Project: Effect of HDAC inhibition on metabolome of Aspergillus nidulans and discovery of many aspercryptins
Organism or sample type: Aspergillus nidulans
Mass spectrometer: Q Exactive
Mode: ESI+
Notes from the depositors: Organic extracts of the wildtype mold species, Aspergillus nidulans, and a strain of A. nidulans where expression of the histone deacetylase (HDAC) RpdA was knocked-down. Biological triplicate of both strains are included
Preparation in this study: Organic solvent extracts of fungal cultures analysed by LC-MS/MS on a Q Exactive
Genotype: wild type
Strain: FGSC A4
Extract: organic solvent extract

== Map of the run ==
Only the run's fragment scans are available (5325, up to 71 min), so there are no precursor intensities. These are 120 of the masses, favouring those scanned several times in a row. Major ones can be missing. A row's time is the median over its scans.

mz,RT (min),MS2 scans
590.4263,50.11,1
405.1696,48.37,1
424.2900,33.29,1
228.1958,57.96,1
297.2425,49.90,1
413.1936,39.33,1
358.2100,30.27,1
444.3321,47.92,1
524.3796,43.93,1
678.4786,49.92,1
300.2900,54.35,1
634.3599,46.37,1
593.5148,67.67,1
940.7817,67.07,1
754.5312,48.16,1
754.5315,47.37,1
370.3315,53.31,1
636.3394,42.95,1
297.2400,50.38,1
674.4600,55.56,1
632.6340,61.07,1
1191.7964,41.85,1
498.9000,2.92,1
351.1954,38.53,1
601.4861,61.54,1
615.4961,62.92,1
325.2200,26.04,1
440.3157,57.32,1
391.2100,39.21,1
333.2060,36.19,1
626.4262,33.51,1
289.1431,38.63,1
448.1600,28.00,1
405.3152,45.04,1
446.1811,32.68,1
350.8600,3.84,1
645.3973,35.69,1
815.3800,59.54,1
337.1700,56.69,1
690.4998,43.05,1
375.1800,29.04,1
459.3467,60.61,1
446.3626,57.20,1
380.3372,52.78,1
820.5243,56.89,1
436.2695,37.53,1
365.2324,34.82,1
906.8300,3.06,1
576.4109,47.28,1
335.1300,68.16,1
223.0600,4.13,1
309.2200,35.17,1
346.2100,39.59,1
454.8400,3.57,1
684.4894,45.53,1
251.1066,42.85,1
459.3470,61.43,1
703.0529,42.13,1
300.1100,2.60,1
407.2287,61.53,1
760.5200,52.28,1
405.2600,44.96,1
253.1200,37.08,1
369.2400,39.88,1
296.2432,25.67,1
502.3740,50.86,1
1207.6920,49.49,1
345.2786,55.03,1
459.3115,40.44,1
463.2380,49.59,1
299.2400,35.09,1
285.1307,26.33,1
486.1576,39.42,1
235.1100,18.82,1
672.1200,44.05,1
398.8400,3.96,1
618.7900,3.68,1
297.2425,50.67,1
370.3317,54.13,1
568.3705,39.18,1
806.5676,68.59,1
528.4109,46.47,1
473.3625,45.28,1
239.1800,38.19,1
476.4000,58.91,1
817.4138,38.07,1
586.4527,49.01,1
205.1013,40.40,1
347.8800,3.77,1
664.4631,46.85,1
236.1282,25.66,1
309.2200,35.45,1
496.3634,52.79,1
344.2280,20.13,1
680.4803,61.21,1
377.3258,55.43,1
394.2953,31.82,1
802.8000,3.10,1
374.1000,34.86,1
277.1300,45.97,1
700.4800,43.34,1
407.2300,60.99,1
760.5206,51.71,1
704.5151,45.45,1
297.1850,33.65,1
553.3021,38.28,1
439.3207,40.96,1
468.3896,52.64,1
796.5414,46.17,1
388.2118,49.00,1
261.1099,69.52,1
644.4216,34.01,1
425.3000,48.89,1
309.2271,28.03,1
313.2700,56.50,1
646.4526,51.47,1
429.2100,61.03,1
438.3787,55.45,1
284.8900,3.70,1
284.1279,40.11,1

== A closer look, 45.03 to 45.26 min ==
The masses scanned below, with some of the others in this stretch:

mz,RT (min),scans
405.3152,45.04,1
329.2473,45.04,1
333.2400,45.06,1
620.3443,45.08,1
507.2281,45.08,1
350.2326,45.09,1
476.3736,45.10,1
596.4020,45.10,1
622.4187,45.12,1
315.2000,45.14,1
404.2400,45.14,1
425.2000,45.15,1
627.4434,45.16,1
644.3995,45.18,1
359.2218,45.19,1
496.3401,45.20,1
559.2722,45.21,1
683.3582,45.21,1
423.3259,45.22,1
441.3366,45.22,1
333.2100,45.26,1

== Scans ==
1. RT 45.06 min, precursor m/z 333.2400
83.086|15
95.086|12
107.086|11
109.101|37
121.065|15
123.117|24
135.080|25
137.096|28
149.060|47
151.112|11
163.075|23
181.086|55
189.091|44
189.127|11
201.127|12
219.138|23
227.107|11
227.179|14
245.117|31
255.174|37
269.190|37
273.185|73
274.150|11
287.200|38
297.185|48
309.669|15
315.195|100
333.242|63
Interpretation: Fragments with one fitting formula: 151.112 C10H15O+, 137.096 C9H13O+, 123.117 C9H15+, 121.065 C8H9O+, 109.101 C8H13+, 107.086 C8H11+, 95.086 C7H11+, 83.086 C6H11+.

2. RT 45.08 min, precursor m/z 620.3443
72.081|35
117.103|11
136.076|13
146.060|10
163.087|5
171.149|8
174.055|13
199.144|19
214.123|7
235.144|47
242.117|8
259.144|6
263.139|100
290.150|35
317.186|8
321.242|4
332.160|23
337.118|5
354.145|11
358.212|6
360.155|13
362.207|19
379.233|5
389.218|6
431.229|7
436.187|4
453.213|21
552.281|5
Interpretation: Ion C34H46N5O6+, likely [M+H]+ of C34H45N5O6; structure open. Estimated probability 0.82. Likely class: Carboxylic acids and derivatives.
Peaks:
552.281 C29H38N5O6+
453.213 C24H29N4O5+
436.187 C24H26N3O5+
431.229 C22H31N4O5+
389.218 C20H29N4O4+
362.207 C19H28N3O4+
360.155 C18H22N3O5+
358.212 C20H28N3O3+
354.145 C19H20N3O4+
332.160 C17H22N3O4+
321.242 C20H33O3+
317.186 C18H25N2O3+
290.150 C15H20N3O3+
263.139 C14H19N2O3+
259.144 C15H19N2O2+
242.117 C15H16NO2+
235.144 C13H19N2O2+
214.123 C14H16NO+
199.144 C10H19N2O2+
174.055 C10H8NO2+
171.149 C9H19N2O+
163.087 C9H11N2O+
146.060 C9H8NO+
136.076 C8H10NO+
117.103 C5H13N2O+
72.081 C4H10N+
Candidates for C34H45N5O6 [M+H]+, with the chance of each:
C=CC(C)(C)Nc1ccccc1C(=O)CC1NC(=O)C(C(C)C)NC(=O)C(C(C)C)NC(=O)C(Cc2ccc(O)cc2)NC1=O (in silico) 0.12
none of these 0.88

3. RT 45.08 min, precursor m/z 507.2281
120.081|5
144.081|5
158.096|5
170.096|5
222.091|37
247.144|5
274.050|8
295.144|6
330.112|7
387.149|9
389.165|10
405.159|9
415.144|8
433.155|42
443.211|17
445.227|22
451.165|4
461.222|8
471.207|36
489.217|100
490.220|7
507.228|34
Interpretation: Ion C32H31N2O4+, likely [M+H]+ of C32H30N2O4; structure open. Estimated probability 0.82.
Peaks:
507.228 C32H31N2O4+ precursor
489.217 C32H29N2O3+
471.207 C32H27N2O2+
445.227 C31H29N2O+
443.211 C31H27N2O+
433.155 C28H21N2O3+
405.159 C27H21N2O2+
389.165 C27H21N2O+
387.149 C27H19N2O+
330.112 C21H16NO3+
295.144 C18H19N2O2+
247.144 C14H19N2O2+
222.091 C15H12NO+
170.096 C12H12N+
158.096 C11H12N+
144.081 C10H10N+
120.081 C8H10N+

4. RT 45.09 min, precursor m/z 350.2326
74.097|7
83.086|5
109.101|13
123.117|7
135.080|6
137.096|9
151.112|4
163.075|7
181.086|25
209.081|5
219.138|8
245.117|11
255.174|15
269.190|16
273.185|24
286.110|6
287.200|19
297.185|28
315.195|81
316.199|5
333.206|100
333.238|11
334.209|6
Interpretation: The ion is C20H32NO4+. Estimated probability 1.00.
Peaks:
333.206 C20H29O4+
315.195 C20H27O3+
297.185 C20H25O2+
287.200 C19H27O2+
273.185 C18H25O2+
269.190 C19H25O+
255.174 C18H23O+
219.138 C14H19O2+
209.081 C11H13O4+
181.086 C10H13O3+
163.075 C10H11O2+
151.112 C10H15O+
137.096 C9H13O+
135.080 C9H11O+
123.117 C9H15+
109.101 C8H13+
83.086 C6H11+

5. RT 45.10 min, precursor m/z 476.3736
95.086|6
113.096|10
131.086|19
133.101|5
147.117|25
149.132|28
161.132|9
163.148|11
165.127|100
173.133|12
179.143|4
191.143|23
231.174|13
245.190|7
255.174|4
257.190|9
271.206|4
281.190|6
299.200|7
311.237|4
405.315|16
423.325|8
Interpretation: The ion is C29H50NO4+. Estimated probability 0.99.
Peaks:
423.325 C29H43O2+
405.315 C29H41O+
271.206 C19H27O+
257.190 C18H25O+
255.174 C18H23O+
245.190 C17H25O+
231.174 C16H23O+
191.143 C13H19O+
179.143 C12H19O+
173.133 C13H17+
165.127 C11H17O+
163.148 C12H19+
161.132 C12H17+
149.132 C11H17+
147.117 C11H15+
133.101 C10H13+
131.086 C10H11+
113.096 C7H13O+
95.086 C7H11+

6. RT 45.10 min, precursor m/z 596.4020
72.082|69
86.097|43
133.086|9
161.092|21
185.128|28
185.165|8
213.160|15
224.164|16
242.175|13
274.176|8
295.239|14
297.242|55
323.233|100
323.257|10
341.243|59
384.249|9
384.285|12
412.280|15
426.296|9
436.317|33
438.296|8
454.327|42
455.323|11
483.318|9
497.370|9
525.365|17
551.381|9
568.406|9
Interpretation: Ion C30H54N5O7+, likely [M+H]+ of C30H53N5O7; structure open. Estimated probability 0.99. Likely class: Peptidomimetics.
Peaks:
568.406 C29H54N5O6+
551.381 C29H51N4O6+
525.365 C27H49N4O6+
497.370 C26H49N4O5+
483.318 C24H43N4O6+
455.323 C23H43N4O5+
454.327 C24H44N3O5+
438.296 C23H40N3O5+
436.317 C24H42N3O4+
426.296 C22H40N3O5+
412.280 C21H38N3O5+
384.249 C19H34N3O5+
297.242 C18H33O3+
295.239 C17H31N2O2+
274.176 C12H24N3O4+
224.164 C13H22NO2+
213.160 C11H21N2O2+
185.165 C10H21N2O+
185.128 C9H17N2O2+
161.092 C6H13N2O3+
86.097 C5H12N+
72.082 C4H10N+

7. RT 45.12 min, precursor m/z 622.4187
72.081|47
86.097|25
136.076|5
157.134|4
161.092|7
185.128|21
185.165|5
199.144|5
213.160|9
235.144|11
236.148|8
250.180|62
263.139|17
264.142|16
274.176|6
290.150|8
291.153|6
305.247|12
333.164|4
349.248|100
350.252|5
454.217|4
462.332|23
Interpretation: Fragments with one fitting formula: 161.092 C6H13N2O3+, 86.097 C5H12N+, 72.081 C4H10N+. Possible markers: 86.097 (leucine or isoleucine immonium).

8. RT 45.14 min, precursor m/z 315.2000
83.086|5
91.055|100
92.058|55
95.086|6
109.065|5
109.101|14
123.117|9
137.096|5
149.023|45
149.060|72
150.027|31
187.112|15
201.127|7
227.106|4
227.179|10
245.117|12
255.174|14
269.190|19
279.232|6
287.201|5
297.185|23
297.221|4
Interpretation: Fragments with one fitting formula: 123.117 C9H15+, 109.101 C8H13+, 109.065 C7H9O+, 95.086 C7H11+, 91.055 C7H7+, 83.086 C6H11+. Possible markers: 91.055 (benzyl or tropylium).

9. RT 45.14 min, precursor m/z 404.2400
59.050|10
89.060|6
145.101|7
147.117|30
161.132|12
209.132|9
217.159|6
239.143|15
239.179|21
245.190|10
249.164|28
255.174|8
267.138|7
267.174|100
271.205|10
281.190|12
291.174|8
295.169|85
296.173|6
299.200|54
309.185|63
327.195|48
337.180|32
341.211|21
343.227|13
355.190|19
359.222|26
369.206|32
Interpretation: Fragments with one fitting formula: 161.132 C12H17+, 147.117 C11H15+, 145.101 C11H13+, 89.060 C4H9O2+.

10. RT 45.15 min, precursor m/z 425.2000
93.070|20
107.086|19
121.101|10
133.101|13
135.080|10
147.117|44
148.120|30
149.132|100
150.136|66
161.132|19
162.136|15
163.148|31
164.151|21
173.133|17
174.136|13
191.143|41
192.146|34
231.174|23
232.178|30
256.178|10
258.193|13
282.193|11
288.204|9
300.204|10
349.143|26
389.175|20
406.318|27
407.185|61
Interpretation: Fragments with one fitting formula: 173.133 C13H17+, 163.148 C12H19+, 161.132 C12H17+, 149.132 C11H17+, 147.117 C11H15+, 135.080 C9H11O+, 133.101 C10H13+, 121.101 C9H13+, 107.086 C8H11+, 93.070 C7H9+.

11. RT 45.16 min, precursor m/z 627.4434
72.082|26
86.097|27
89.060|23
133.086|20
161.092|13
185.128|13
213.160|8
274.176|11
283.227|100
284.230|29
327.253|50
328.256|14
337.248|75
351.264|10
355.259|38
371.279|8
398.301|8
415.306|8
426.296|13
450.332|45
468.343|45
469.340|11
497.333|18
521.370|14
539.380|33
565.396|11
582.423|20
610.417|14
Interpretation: Ion C31H59N6O7+, likely [M+NH4]+ of C31H55N5O7; structure open. Estimated probability 0.98. Likely class: Peptidomimetics.
Peaks:
610.417 C31H56N5O7+
582.423 C30H56N5O6+
565.396 C30H53N4O6+
539.380 C28H51N4O6+
521.370 C28H49N4O5+
497.333 C25H45N4O6+
469.340 C24H45N4O5+
415.306 C23H43O6+
213.160 C11H21N2O2+
185.128 C9H17N2O2+
161.092 C6H13N2O3+
86.097 C5H12N+
72.082 C4H10N+

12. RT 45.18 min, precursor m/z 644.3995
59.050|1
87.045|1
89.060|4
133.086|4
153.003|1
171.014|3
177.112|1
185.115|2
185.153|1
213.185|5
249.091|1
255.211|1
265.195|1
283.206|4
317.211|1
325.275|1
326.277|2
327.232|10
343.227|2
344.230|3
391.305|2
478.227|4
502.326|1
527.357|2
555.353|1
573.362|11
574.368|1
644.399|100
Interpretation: Fragments with one fitting formula: 133.086 C6H13O3+, 89.060 C4H9O2+, 87.045 C4H7O2+. Possible markers: 133.086 (polyethylene glycol unit), 89.060 (polyethylene glycol unit).

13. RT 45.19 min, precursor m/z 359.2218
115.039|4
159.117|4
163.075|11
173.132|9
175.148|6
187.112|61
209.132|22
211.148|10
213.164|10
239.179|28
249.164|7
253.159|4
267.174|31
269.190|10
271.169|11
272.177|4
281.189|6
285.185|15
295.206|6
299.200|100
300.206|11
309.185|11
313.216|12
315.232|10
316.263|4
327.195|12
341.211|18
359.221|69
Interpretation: The ion is C22H31O4+. Estimated probability 1.00.
Peaks:
359.221 C22H31O4+ precursor
341.211 C22H29O3+
327.195 C21H27O3+
315.232 C21H31O2+
313.216 C21H29O2+
309.185 C21H25O2+
299.200 C20H27O2+
295.206 C21H27O+
285.185 C19H25O2+
271.169 C18H23O2+
269.190 C19H25O+
267.174 C19H23O+
253.159 C18H21O+
249.164 C19H21+
239.179 C18H23+
213.164 C16H21+
211.148 C16H19+
209.132 C16H17+
187.112 C13H15O+
175.148 C13H19+
173.132 C13H17+
163.075 C10H11O2+
159.117 C12H15+
115.039 C5H7O3+

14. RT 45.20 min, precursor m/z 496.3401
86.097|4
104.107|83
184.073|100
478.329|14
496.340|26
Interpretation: Level 3: LPC 16:0 | C24H50NO7P | [M+H]+. Branching and the place of the chain on the backbone are not determined.
Peaks:
496.340 C24H51NO7P+ precursor
478.329 C24H49NO6P+
184.073 C5H15NO4P+
104.107 C5H14NO+
86.097 C5H12N+

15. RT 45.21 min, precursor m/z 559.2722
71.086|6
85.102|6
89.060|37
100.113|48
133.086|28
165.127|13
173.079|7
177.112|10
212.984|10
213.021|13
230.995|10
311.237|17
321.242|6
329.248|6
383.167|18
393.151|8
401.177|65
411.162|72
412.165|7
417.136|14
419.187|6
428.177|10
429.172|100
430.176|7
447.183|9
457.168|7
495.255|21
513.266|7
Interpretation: Fragments with one fitting formula: 133.086 C6H13O3+, 100.113 C6H14N+, 89.060 C4H9O2+, 85.102 C6H13+, 71.086 C5H11+. Possible markers: 133.086 (polyethylene glycol unit), 89.060 (polyethylene glycol unit).

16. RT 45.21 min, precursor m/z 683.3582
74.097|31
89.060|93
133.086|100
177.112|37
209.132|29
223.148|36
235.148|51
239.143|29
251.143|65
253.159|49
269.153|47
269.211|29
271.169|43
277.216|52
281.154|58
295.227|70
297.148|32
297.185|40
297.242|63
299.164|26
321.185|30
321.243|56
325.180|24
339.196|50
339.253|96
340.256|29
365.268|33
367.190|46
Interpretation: Fragments with one fitting formula: 133.086 C6H13O3+, 89.060 C4H9O2+, 74.097 C4H12N+. Possible markers: 133.086 (polyethylene glycol unit), 89.060 (polyethylene glycol unit).

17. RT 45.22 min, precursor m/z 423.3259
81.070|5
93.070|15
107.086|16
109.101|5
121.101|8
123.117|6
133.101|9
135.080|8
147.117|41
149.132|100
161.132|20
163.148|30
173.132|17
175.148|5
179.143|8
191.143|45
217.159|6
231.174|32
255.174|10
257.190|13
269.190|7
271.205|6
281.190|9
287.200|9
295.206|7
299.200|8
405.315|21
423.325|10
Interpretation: The ion is C29H43O2+. Estimated probability 0.99.
Peaks:
423.325 C29H43O2+ precursor
405.315 C29H41O+
295.206 C21H27O+
281.190 C20H25O+
271.205 C19H27O+
269.190 C19H25O+
255.174 C18H23O+
231.174 C16H23O+
217.159 C15H21O+
191.143 C13H19O+
179.143 C12H19O+
175.148 C13H19+
173.132 C13H17+
163.148 C12H19+
161.132 C12H17+
149.132 C11H17+
147.117 C11H15+
135.080 C9H11O+
133.101 C10H13+
123.117 C9H15+
121.101 C9H13+
109.101 C8H13+
107.086 C8H11+
93.070 C7H9+
81.070 C6H9+

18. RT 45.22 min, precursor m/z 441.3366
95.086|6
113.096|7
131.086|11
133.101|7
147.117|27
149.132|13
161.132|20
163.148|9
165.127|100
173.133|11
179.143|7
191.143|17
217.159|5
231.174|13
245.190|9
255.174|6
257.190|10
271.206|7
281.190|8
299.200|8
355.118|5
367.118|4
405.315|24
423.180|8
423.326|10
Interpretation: The ion is C29H45O3+. Estimated probability 0.99.
Peaks:
423.326 C29H43O2+
405.315 C29H41O+
299.200 C20H27O2+
281.190 C20H25O+
271.206 C19H27O+
257.190 C18H25O+
255.174 C18H23O+
245.190 C17H25O+
231.174 C16H23O+
217.159 C15H21O+
191.143 C13H19O+
179.143 C12H19O+
173.133 C13H17+
165.127 C11H17O+
163.148 C12H19+
161.132 C12H17+
149.132 C11H17+
147.117 C11H15+
133.101 C10H13+
131.086 C10H11+
113.096 C7H13O+
95.086 C7H11+

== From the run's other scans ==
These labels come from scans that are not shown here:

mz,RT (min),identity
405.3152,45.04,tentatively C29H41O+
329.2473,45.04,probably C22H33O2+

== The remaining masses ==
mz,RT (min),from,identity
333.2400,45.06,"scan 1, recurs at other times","not assigned (perhaps background, or a peak's tail)"
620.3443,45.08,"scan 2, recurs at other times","probably C34H45N5O6 [M+H]+ (perhaps background, or a peak's tail)"
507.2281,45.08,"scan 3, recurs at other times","probably C32H30N2O4 [M+H]+ (perhaps background, or a peak's tail)"
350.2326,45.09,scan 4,C20H32NO4+
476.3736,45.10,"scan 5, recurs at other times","C29H50NO4+ (perhaps background, or a peak's tail)"
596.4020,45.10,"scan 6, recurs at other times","probably C30H53N5O7 [M+H]+ (perhaps background, or a peak's tail)"
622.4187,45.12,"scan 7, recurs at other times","not assigned (perhaps background, or a peak's tail)"
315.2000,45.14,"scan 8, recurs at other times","not assigned (perhaps background, or a peak's tail)"
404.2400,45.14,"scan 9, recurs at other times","not assigned (perhaps background, or a peak's tail)"
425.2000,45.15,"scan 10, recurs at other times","not assigned (perhaps background, or a peak's tail)"
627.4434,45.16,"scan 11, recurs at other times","probably C31H55N5O7 [M+NH4]+ (perhaps background, or a peak's tail)"
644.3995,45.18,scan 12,not assigned
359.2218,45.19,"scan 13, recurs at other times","C22H31O4+ (perhaps background, or a peak's tail)"
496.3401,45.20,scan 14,"LPC 16:0, C24H50NO7P [M+H]+"
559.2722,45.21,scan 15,not assigned
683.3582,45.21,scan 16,not assigned
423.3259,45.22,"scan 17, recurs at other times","C29H43O2+ (perhaps background, or a peak's tail)"
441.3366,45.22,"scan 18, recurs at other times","C29H45O3+ (perhaps background, or a peak's tail)"
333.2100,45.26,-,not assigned